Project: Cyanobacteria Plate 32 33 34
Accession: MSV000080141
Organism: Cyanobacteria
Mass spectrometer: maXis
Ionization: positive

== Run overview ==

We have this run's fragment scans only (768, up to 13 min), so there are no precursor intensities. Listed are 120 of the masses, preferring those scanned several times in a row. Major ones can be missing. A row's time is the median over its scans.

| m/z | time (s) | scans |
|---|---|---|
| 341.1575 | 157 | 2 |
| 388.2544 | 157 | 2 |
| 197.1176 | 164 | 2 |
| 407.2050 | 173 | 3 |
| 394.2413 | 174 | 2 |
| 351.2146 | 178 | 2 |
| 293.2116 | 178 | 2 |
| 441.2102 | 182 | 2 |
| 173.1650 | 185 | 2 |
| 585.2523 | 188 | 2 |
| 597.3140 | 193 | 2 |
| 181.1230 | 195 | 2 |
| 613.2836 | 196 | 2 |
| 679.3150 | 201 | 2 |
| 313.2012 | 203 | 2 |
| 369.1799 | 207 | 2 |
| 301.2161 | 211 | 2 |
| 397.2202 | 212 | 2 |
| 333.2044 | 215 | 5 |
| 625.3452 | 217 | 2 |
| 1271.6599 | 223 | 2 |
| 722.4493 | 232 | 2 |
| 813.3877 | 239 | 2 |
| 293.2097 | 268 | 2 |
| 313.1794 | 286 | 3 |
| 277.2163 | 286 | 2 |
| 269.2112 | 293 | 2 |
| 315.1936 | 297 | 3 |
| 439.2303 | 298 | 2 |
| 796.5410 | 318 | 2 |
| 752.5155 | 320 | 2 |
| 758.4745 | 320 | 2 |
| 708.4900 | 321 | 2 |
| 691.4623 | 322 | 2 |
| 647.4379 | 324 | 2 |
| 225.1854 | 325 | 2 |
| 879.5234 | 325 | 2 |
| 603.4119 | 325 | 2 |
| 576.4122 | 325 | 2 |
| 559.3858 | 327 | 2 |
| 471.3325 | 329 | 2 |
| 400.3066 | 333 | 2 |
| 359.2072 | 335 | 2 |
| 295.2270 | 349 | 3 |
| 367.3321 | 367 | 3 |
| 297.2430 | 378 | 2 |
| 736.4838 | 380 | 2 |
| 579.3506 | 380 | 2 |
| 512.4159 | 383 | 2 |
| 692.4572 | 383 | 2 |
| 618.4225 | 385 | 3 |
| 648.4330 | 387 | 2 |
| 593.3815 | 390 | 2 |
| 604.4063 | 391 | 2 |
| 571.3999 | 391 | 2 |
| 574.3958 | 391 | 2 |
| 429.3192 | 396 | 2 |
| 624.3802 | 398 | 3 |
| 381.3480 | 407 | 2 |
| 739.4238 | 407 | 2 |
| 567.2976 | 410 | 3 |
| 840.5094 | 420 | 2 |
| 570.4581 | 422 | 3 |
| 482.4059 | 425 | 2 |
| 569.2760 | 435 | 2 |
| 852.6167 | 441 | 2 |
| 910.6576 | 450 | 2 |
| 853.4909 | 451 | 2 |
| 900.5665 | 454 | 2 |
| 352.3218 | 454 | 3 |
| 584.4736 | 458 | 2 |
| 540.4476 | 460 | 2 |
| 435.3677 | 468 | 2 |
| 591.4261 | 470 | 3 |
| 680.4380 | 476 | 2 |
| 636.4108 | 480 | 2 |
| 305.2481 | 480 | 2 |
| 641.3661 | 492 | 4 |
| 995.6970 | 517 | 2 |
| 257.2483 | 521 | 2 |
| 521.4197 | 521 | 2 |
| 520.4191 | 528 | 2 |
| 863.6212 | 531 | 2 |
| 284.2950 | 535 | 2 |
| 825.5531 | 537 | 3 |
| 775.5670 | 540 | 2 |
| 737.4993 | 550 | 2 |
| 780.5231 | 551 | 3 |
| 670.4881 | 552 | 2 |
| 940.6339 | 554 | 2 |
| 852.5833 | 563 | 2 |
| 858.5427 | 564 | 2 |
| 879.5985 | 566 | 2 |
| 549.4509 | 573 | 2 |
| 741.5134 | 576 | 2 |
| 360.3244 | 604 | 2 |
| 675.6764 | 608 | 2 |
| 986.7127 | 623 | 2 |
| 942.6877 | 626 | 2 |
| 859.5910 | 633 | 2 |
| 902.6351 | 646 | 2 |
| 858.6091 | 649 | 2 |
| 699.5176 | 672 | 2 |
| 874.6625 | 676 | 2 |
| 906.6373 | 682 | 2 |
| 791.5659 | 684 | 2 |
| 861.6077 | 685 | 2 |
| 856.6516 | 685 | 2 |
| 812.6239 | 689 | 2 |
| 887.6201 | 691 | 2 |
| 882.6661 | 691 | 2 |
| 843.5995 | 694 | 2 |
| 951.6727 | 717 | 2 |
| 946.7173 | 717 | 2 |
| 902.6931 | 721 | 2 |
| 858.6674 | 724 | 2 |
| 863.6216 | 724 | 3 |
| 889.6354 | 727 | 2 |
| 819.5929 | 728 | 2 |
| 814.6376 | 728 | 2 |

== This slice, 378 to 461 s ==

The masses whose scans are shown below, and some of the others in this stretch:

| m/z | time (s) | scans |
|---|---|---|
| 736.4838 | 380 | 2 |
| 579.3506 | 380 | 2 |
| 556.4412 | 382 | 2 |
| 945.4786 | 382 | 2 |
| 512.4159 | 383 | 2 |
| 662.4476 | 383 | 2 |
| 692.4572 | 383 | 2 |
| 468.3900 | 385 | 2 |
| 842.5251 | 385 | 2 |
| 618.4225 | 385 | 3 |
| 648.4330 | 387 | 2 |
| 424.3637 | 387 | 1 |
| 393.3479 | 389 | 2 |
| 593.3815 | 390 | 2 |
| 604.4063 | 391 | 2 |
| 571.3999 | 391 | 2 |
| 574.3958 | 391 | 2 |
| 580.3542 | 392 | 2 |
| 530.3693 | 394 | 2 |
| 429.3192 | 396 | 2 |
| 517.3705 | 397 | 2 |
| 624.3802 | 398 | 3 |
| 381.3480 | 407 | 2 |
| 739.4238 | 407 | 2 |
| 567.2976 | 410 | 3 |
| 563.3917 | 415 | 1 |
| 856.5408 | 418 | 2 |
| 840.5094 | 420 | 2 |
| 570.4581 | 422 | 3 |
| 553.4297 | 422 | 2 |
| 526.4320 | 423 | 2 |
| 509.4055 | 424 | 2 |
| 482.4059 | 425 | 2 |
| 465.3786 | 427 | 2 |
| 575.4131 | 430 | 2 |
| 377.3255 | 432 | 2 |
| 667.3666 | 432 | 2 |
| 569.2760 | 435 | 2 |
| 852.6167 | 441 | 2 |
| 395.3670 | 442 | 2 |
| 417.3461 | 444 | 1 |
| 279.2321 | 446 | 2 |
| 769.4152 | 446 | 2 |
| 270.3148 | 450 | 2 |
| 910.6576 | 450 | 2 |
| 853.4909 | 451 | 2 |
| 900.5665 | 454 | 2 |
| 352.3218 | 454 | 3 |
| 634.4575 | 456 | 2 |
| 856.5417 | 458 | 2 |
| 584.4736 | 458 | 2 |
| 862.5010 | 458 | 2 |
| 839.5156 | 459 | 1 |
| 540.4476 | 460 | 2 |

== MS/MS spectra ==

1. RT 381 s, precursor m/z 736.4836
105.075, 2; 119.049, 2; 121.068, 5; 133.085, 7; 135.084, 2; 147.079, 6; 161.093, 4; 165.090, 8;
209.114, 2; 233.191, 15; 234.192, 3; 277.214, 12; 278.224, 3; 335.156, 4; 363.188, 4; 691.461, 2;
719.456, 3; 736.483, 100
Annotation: Neutral losses: NH3 to 719.456, CH3NO to 691.461. No formula scored well. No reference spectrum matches.

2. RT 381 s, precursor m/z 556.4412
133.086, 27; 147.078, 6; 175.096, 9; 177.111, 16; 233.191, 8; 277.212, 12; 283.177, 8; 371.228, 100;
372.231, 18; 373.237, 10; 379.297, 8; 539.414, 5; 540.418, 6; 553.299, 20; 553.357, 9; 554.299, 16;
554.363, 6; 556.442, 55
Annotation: Best ion formula, uncertain: C28H62NO9+. The call may need more than this one scan.
Chance of each structure for C28H58O9 [M+NH4]+: 0.36 Octaethylene glycol monododecyl ether, CCCCCCCCCCCCOCCOCCOCCOCCOCCOCCOCCOCCO; 0.64 none of these
Peak assignments: m/z 133.086 C6H13O3+; m/z 175.096 C8H15O4+; m/z 177.111 C8H17O4+; m/z 233.191 C16H25O+; m/z 371.228 C16H35O9+; m/z 539.414 C28H59O9+ (loss of NH3); m/z 556.442 C28H62NO9+ precursor

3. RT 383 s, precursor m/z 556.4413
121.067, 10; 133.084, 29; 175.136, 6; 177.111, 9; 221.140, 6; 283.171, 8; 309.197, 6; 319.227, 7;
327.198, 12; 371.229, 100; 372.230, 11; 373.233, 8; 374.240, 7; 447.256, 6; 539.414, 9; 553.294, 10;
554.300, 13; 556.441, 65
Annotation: Best ion formula, uncertain: C28H62NO9+. This ion alone may not settle the call.
Peak assignments: m/z 177.111 C8H17O4+; m/z 371.229 C16H35O9+; m/z 539.414 C28H59O9+ (loss of NH3); m/z 556.441 C28H62NO9+ precursor

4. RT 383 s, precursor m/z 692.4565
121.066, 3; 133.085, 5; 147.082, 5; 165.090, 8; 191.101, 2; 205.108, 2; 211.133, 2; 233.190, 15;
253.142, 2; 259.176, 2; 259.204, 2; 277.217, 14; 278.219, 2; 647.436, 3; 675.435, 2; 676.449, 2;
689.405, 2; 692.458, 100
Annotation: Best ion formula, uncertain: C36H62N5O8+. This ion alone may not settle the call.
Peak assignments: m/z 121.066 C8H9O+; m/z 211.133 C12H19O3+; m/z 233.190 C16H25O+; m/z 259.176 C11H23N4O3+; m/z 259.204 C18H27O+; m/z 277.217 C18H29O2+; m/z 647.436 C35H59N4O7+ (loss of CH3NO); m/z 675.435 C36H59N4O8+ (loss of NH3); m/z 692.458 C36H62N5O8+ precursor

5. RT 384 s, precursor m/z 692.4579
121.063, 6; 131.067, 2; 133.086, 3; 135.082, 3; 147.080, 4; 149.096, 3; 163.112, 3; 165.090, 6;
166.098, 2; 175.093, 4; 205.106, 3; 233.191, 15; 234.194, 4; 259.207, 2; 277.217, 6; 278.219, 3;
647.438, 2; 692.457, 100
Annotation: Best ion formula, uncertain: C35H66NO12+.
Peak assignments: m/z 133.086 C6H13O3+; m/z 147.080 C10H11O+; m/z 149.096 C10H13O+; m/z 163.112 C11H15O+; m/z 165.090 C10H13O2+; m/z 166.098 C10H14O2+•; m/z 205.106 C9H17O5+; m/z 233.191 C16H25O+; m/z 259.207 C18H27O+; m/z 277.217 C18H29O2+; m/z 647.438 C34H63O11+ (loss of CH3NO); m/z 692.457 C35H66NO12+ precursor

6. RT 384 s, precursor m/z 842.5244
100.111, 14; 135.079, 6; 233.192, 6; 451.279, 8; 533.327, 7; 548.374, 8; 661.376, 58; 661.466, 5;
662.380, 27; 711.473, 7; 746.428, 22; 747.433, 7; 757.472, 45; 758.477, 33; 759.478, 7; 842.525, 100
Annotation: Ion C43H73N5NaO10+, likely [M+Na]+ of C43H73N5O10; structure open.
Chance of each structure for C43H73N5O10 [M+Na]+: 0.43 CCC=C(C)C1OC(=O)C(C)N(C)C(=O)C(C(C)C)NC(=O)CN(C)C(=O)C(CC(C)C)N(C)C(=O)C(C(C)C)NC(=O)C(C(C)C)OC(=O)C(C)=CCC(O)C1C; 0.24 Aurilide C, CCC=C(C)C1OC(=O)C(C)N(C)C(=O)C(C(C)C)N=C(O)CN(C)C(=O)C(C(C)CC)N(C)C(=O)C(C(C)C)N=C(O)C(C(C)C)OC(=O)C(C)=CCC(O)C1C; 0.33 none of these
Peak assignments: m/z 100.111 C6H14N+; m/z 135.079 C7H12NaO+; m/z 842.525 C43H73N5NaO10+ precursor

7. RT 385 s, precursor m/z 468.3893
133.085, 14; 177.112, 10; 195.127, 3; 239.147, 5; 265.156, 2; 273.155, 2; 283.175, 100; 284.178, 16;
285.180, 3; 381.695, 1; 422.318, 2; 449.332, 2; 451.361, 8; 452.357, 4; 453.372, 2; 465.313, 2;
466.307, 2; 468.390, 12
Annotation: Ion C24H54NO7+, likely [M+NH4]+ of C24H50O7; structure open. A better scan would help confirm this.
Chance of each structure for C24H50O7 [M+NH4]+: 0.28 Hexaethylene glycol monododecyl ether, CCCCCCCCCCCCOCCOCCOCCOCCOCCOCCO; 0.06 CCCCCCCCCCC(C)OCCOCCOCCOCCOCCOCCO (in silico); 0.66 none of these
Peak assignments: m/z 283.175 C12H27O7+; m/z 451.361 C24H51O7+ (loss of NH3); m/z 468.390 C24H54NO7+ precursor

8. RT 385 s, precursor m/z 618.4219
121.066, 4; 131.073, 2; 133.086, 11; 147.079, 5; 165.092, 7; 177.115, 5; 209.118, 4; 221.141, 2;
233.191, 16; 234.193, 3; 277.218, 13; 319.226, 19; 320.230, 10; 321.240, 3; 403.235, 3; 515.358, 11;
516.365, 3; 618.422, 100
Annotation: Best ion formula, uncertain: C32H60NO10+.
Peak assignments: m/z 133.086 C6H13O3+; m/z 147.079 C10H11O+; m/z 165.092 C10H13O2+; m/z 177.115 C11H15NO+•; m/z 209.118 C12H17O3+; m/z 221.141 C13H19NO2+•; m/z 233.191 C16H25O+; m/z 277.218 C18H29O2+; m/z 319.226 C20H31O3+; m/z 321.240 C20H33O3+; m/z 403.235 C20H35O8+; m/z 515.358 C28H51O8+; m/z 618.422 C32H60NO10+ precursor

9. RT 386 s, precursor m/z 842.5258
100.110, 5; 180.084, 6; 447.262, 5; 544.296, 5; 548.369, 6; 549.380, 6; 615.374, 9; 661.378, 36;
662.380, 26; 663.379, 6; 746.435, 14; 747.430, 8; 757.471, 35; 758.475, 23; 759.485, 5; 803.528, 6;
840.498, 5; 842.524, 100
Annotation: Ion C43H73N5NaO10+, likely [M+Na]+ of C43H73N5O10; structure open. Likely class: Peptidomimetics.
Chance of each structure for C43H73N5O10 [M+Na]+: 0.43 CCC=C(C)C1OC(=O)C(C)N(C)C(=O)C(C(C)C)NC(=O)CN(C)C(=O)C(CC(C)C)N(C)C(=O)C(C(C)C)NC(=O)C(C(C)C)OC(=O)C(C)=CCC(O)C1C; 0.24 Aurilide C, CCC=C(C)C1OC(=O)C(C)N(C)C(=O)C(C(C)C)N=C(O)CN(C)C(=O)C(C(C)CC)N(C)C(=O)C(C(C)C)N=C(O)C(C(C)C)OC(=O)C(C)=CCC(O)C1C; 0.33 none of these
Peak assignments: m/z 180.084 C5H11N5NaO+; m/z 663.379 C33H56N2NaO10+; m/z 842.524 C43H73N5NaO10+ precursor

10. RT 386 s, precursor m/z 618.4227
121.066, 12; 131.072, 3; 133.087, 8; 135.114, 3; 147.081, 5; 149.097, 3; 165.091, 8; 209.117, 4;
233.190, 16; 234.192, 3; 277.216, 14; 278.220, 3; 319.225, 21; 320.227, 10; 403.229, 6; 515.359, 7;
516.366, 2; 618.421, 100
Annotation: Best ion formula, uncertain: C32H60NO10+.
Chance of each structure for C32H56O10 [M+NH4]+: 0.21 CCCCCCCCc1ccc(OCCOCCOCCOCCOCCOCCOCCOCCC(=O)OC)cc1; 0.04 COC(=O)CCOCCOCCOCCOCCOCCOCCOCCOc1ccc(C(C)(C)CC(C)(C)C)cc1 (in silico); 0.75 none of these
Peak assignments: m/z 121.066 C8H9O+; m/z 133.087 C6H13O3+; m/z 147.081 C10H11O+; m/z 165.091 C10H13O2+; m/z 209.117 C12H17O3+; m/z 233.190 C16H25O+; m/z 277.216 C18H29O2+; m/z 319.225 C20H31O3+; m/z 515.359 C28H51O8+; m/z 516.366 C31H50NO5+; m/z 618.421 C32H60NO10+ precursor

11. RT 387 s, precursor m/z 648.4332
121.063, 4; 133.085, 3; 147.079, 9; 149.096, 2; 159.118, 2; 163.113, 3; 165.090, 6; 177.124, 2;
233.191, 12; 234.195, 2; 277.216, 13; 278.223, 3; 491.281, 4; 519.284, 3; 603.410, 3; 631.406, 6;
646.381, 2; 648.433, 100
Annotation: Composition C33H62NO11+; not identified further. A better scan would help confirm this.

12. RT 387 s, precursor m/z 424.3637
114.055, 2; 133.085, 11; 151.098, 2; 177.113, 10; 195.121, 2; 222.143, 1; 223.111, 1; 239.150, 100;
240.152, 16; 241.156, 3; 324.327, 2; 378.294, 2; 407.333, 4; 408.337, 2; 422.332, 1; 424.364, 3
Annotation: Likely Laureth-5, CCCCCCCCCCCCOCCOCCOCCOCCOCCO or a close isomer (C22H46O6, [M+NH4]+).
Chance of each structure for C22H46O6 [M+NH4]+: 0.42 Laureth-5, CCCCCCCCCCCCOCCOCCOCCOCCOCCO; 0.19 CCCCCCCCCCC(C)OCCOCCOCCOCCOCCO; 0.39 none of these
Peak assignments: m/z 239.150 C10H23O6+; m/z 424.364 C22H50NO6+ precursor

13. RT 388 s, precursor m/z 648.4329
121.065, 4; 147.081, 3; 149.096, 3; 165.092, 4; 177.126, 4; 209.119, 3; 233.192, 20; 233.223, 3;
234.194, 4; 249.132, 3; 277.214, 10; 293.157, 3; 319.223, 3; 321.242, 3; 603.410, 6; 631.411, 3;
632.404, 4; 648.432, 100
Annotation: Composition C33H62NO11+; not identified further. A better scan would help confirm this.
Chance of each structure for C33H58O11 [M+NH4]+: 0.17 CCCCCCCCc1ccc(OCCOCCOCCOCCOCCOCCOCCOCCOCCC(=O)O)cc1; 0.08 CCCCCCCCc1ccc(OCCOCCOCCOCCOCCOCCOCCOCCOCC(=O)OC)cc1; 0.75 none of these
Peak assignments: m/z 121.065 C8H9O+; m/z 147.081 C10H11O+; m/z 149.096 C10H13O+; m/z 177.126 C12H17O+; m/z 209.119 C15H15N+•; m/z 249.132 C11H21O6+; m/z 277.214 C18H29O2+; m/z 293.157 C13H25O7+; m/z 321.242 C20H33O3+; m/z 603.410 C32H59O10+ (loss of CH3NO); m/z 632.404 C32H58NO11+ (loss of CH4); m/z 648.432 C33H62NO11+ precursor

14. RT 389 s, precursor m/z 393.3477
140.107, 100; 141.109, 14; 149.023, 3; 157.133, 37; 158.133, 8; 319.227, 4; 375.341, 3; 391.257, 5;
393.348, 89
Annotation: Ion C24H45N2O2+, likely [M+H]+ of C24H44N2O2; structure open.
Peak assignments: m/z 140.107 C8H14NO+; m/z 157.133 C8H17N2O+; m/z 393.348 C24H45N2O2+ precursor

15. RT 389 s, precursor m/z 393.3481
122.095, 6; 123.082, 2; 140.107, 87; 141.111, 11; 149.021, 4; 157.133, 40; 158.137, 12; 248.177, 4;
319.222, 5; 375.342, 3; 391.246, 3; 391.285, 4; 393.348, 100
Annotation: Candidate ion formulas, none certain: C24H45N2O2+ 0.37. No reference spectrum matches.

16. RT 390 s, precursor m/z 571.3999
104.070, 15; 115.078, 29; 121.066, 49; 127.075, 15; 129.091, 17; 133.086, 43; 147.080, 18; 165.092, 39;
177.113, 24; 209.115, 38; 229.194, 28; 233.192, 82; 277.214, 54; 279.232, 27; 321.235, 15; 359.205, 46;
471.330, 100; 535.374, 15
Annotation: Best ion formula, uncertain: C35H55O6+. This ion alone may not settle the call.

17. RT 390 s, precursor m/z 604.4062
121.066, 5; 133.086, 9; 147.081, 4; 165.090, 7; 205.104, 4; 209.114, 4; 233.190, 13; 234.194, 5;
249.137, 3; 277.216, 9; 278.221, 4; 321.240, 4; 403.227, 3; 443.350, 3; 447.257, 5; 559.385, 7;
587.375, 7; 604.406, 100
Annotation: Best ion formula, uncertain: C31H58NO10+. A better scan would help confirm this.
Peak assignments: m/z 121.066 C8H9O+; m/z 133.086 C6H13O3+; m/z 147.081 C10H11O+; m/z 165.090 C10H13O2+; m/z 233.190 C16H25O+; m/z 249.137 C14H19NO3+•; m/z 277.216 C18H29O2+; m/z 443.350 C29H47O3+; m/z 447.257 C22H39O9+; m/z 559.385 C30H55O9+ (loss of CH3NO); m/z 587.375 C31H55O10+ (loss of NH3); m/z 604.406 C31H58NO10+ precursor

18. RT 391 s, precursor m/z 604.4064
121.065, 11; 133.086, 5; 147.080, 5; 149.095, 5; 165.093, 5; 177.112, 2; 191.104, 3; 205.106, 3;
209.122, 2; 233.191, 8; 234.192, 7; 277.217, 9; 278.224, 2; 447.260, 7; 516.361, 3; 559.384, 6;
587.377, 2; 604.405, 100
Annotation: Ion C31H58NO10+, likely [M+NH4]+ of C31H54O10; structure open.
Chance of each structure for C31H54O10 [M+NH4]+: 0.07 CCCCCCCCc1ccc(OCCOCCOCCOCCOCCOCCOCCOCCC(=O)O)cc1; 0.03 CC(C)(C)CC(C)(C)c1ccc(OCCOCCOCCOCCOCCOCCOCCOCCC(=O)O)cc1 (in silico); 0.90 none of these
Peak assignments: m/z 121.065 C8H9O+; m/z 133.086 C6H13O3+; m/z 147.080 C10H11O+; m/z 177.112 C8H17O4+; m/z 205.106 C9H17O5+; m/z 233.191 C16H25O+; m/z 277.217 C18H29O2+; m/z 447.260 C22H39O9+; m/z 559.384 C30H55O9+ (loss of CH3NO); m/z 587.377 C31H55O10+ (loss of NH3); m/z 604.405 C31H58NO10+ precursor

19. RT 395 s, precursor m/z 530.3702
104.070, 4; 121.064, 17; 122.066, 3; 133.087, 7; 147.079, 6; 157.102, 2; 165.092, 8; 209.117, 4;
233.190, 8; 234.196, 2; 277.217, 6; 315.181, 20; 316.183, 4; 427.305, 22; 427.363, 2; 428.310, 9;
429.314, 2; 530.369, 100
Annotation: Fragments with one fitting formula: 157.102 C12H13+, 133.087 C6H13O3+, 104.070 C4H10NO2+. No formula scored well. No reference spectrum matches.

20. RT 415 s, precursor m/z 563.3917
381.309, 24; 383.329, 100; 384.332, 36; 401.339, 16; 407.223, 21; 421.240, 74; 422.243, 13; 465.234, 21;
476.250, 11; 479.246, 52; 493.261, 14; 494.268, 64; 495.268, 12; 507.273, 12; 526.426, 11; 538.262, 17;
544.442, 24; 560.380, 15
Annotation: Neutral losses: C6H10O5 to 401.339, C6H12O6 to 383.329. No formula scored well. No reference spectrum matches.

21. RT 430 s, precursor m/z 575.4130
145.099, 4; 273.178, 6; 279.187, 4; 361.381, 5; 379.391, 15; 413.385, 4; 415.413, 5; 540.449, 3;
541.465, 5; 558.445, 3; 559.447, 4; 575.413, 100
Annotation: Ion C29H60NaO9+, likely [M+Na]+ of C29H60O9; structure open. This ion alone may not settle the call.
Peak assignments: m/z 379.391 C26H51O+; m/z 415.413 C26H55O3+; m/z 575.413 C29H60NaO9+ precursor

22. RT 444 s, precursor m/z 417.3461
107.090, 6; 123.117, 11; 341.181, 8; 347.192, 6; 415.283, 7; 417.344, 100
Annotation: Composition C26H45N2O2+; not identified further. A better scan would help confirm this.

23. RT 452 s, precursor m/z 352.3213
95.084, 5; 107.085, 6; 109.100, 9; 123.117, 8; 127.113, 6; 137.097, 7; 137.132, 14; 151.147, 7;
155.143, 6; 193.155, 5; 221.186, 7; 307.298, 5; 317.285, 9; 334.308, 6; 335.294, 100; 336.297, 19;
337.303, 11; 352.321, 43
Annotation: Composition C22H42NO2+; not identified further.
Peak assignments: m/z 107.085 C8H11+; m/z 109.100 C8H13+; m/z 123.117 C9H15+; m/z 127.113 C8H15O+; m/z 137.097 C9H13O+; m/z 137.132 C10H17+; m/z 155.143 C10H19O+; m/z 307.298 C21H39O+ (loss of CH3NO); m/z 317.285 C22H37O+ (loss of H2O + NH3); m/z 335.294 C22H39O2+ (loss of NH3); m/z 352.321 C22H42NO2+ precursor

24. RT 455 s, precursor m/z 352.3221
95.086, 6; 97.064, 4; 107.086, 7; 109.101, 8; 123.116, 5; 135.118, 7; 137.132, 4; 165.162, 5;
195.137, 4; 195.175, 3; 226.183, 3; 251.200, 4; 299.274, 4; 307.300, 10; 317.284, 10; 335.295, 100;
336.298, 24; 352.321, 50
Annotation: Composition C22H42NO2+; not identified further.
Peak assignments: m/z 95.086 C7H11+; m/z 107.086 C8H11+; m/z 109.101 C8H13+; m/z 123.116 C9H15+; m/z 195.137 C12H19O2+; m/z 251.200 C16H27O2+; m/z 307.300 C21H39O+ (loss of CH3NO); m/z 317.284 C22H37O+ (loss of H2O + NH3); m/z 335.295 C22H39O2+ (loss of NH3); m/z 352.321 C22H42NO2+ precursor

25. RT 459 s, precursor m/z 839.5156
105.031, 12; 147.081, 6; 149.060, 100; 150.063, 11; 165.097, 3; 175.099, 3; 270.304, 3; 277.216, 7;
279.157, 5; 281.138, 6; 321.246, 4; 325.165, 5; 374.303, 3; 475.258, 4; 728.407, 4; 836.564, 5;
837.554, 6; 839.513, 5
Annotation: Best ion formula, uncertain: C45H75O14+.
Chance of each structure for C45H74O14 [M+H]+: 0.14 CCCCCCCCc1ccc(OCCOCCOCCOCCOCCOCCOCCOCCOCCOCCOCCOCCOC(=O)c2ccccc2)cc1; 0.03 CCCCCCCCc1ccc(OCCOCCOCCOCCOCCOCCOCCOCCOCCOCCOCCOCCOc2ccc(C=O)cc2)cc1; 0.83 none of these
Peak assignments: m/z 147.081 C10H11O+; m/z 149.060 C9H9O2+; m/z 277.216 C18H29O2+; m/z 279.157 C16H23O4+; m/z 281.138 C15H21O5+; m/z 325.165 C17H25O6+; m/z 839.513 C45H75O14+ precursor

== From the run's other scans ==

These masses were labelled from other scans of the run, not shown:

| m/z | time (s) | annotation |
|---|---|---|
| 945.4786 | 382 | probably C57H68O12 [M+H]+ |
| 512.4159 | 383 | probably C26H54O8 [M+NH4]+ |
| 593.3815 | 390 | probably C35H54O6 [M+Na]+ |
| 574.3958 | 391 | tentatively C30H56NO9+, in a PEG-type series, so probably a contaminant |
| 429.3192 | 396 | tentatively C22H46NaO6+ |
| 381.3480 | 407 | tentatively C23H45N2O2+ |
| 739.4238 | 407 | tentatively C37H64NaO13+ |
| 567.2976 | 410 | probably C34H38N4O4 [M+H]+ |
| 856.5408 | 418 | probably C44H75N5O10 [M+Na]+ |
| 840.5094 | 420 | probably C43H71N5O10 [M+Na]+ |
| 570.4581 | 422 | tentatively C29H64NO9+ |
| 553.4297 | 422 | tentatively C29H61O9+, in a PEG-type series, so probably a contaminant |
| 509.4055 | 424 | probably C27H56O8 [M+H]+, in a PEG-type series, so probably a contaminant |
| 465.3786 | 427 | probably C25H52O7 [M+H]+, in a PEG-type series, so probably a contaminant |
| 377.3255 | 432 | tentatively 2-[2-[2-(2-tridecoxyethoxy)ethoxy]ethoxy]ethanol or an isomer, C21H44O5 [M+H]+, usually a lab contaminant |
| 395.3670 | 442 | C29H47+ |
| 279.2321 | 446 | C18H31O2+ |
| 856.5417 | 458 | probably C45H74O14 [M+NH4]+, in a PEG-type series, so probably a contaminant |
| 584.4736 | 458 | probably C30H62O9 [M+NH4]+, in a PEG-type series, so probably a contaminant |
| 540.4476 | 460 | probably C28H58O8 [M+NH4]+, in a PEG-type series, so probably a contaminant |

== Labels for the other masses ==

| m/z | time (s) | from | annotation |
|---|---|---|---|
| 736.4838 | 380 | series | probably an ethoxylated polymer, in a series 44.026 Da apart in neutral mass |
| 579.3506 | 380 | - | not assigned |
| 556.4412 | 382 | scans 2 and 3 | tentatively C28H62NO9+ |
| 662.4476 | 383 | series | probably an ethoxylated polymer, in a series 44.026 Da apart in neutral mass |
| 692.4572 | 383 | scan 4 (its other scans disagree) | tentatively C36H62N5O8+ |
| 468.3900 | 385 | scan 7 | probably C24H50O7 [M+NH4]+ |
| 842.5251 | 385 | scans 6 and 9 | probably C43H73N5O10 [M+Na]+ |
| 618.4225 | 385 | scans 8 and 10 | tentatively C32H60NO10+, in a PEG-type series, so probably a contaminant |
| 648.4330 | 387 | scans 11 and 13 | probably C33H62NO11+, in a PEG-type series, so probably a contaminant |
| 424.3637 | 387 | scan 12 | likely Laureth-5 or an isomer, C22H46O6 [M+NH4]+, usually a lab contaminant |
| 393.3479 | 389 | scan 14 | probably C24H44N2O2 [M+H]+ |
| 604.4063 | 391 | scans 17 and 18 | probably C31H54O10 [M+NH4]+, in a PEG-type series, so probably a contaminant |
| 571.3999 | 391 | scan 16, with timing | probably [M+H]+ of the molecule that gives 593.3815 (C35H54O6) |
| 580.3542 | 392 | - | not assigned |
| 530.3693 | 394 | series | probably an ethoxylated polymer, in a series 44.026 Da apart in neutral mass |
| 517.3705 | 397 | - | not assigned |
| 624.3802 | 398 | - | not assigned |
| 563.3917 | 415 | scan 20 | not assigned |
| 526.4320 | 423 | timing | probably [M+NH4]+ of the molecule that gives 509.4055 (C27H56O8), in a PEG-type series, so probably a contaminant |
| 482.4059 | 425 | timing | probably [M+NH4]+ of the molecule that gives 465.3786 (C25H52O7), in a PEG-type series, so probably a contaminant |
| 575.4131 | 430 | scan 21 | probably C29H60O9 [M+Na]+ |
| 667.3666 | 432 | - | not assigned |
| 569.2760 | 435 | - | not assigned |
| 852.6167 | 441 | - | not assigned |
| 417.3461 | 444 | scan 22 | probably C26H45N2O2+ |
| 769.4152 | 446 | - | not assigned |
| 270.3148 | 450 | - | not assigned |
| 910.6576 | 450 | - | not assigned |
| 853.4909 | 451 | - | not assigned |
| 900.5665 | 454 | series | probably an ethoxylated polymer, in a series 44.026 Da apart in neutral mass |
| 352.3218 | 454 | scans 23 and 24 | C22H42NO2+ |
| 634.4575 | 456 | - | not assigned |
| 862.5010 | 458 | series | probably an ethoxylated polymer, in a series 44.026 Da apart in neutral mass |
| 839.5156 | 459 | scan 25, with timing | probably [M+H]+ of the molecule that gives 856.5417 (C45H74O14), in a PEG-type series, so probably a contaminant |

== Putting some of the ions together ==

- At 390 s, 2 masses probably come from one molecule, C35H54O6: 593.3815 [M+Na]+ and 571.3999 [M+H]+.
- At 424 s, 2 masses probably come from one molecule, C27H56O8, in a PEG-type series, so probably a contaminant: 509.4055 [M+H]+ and 526.4320 [M+NH4]+.
- At 427 s, 2 masses probably come from one molecule, C25H52O7, in a PEG-type series, so probably a contaminant: 465.3786 [M+H]+ and 482.4059 [M+NH4]+.
- At 458 s, 2 masses probably come from one molecule, C45H74O14, in a PEG-type series, so probably a contaminant: 856.5417 [M+NH4]+ and 839.5156 [M+H]+.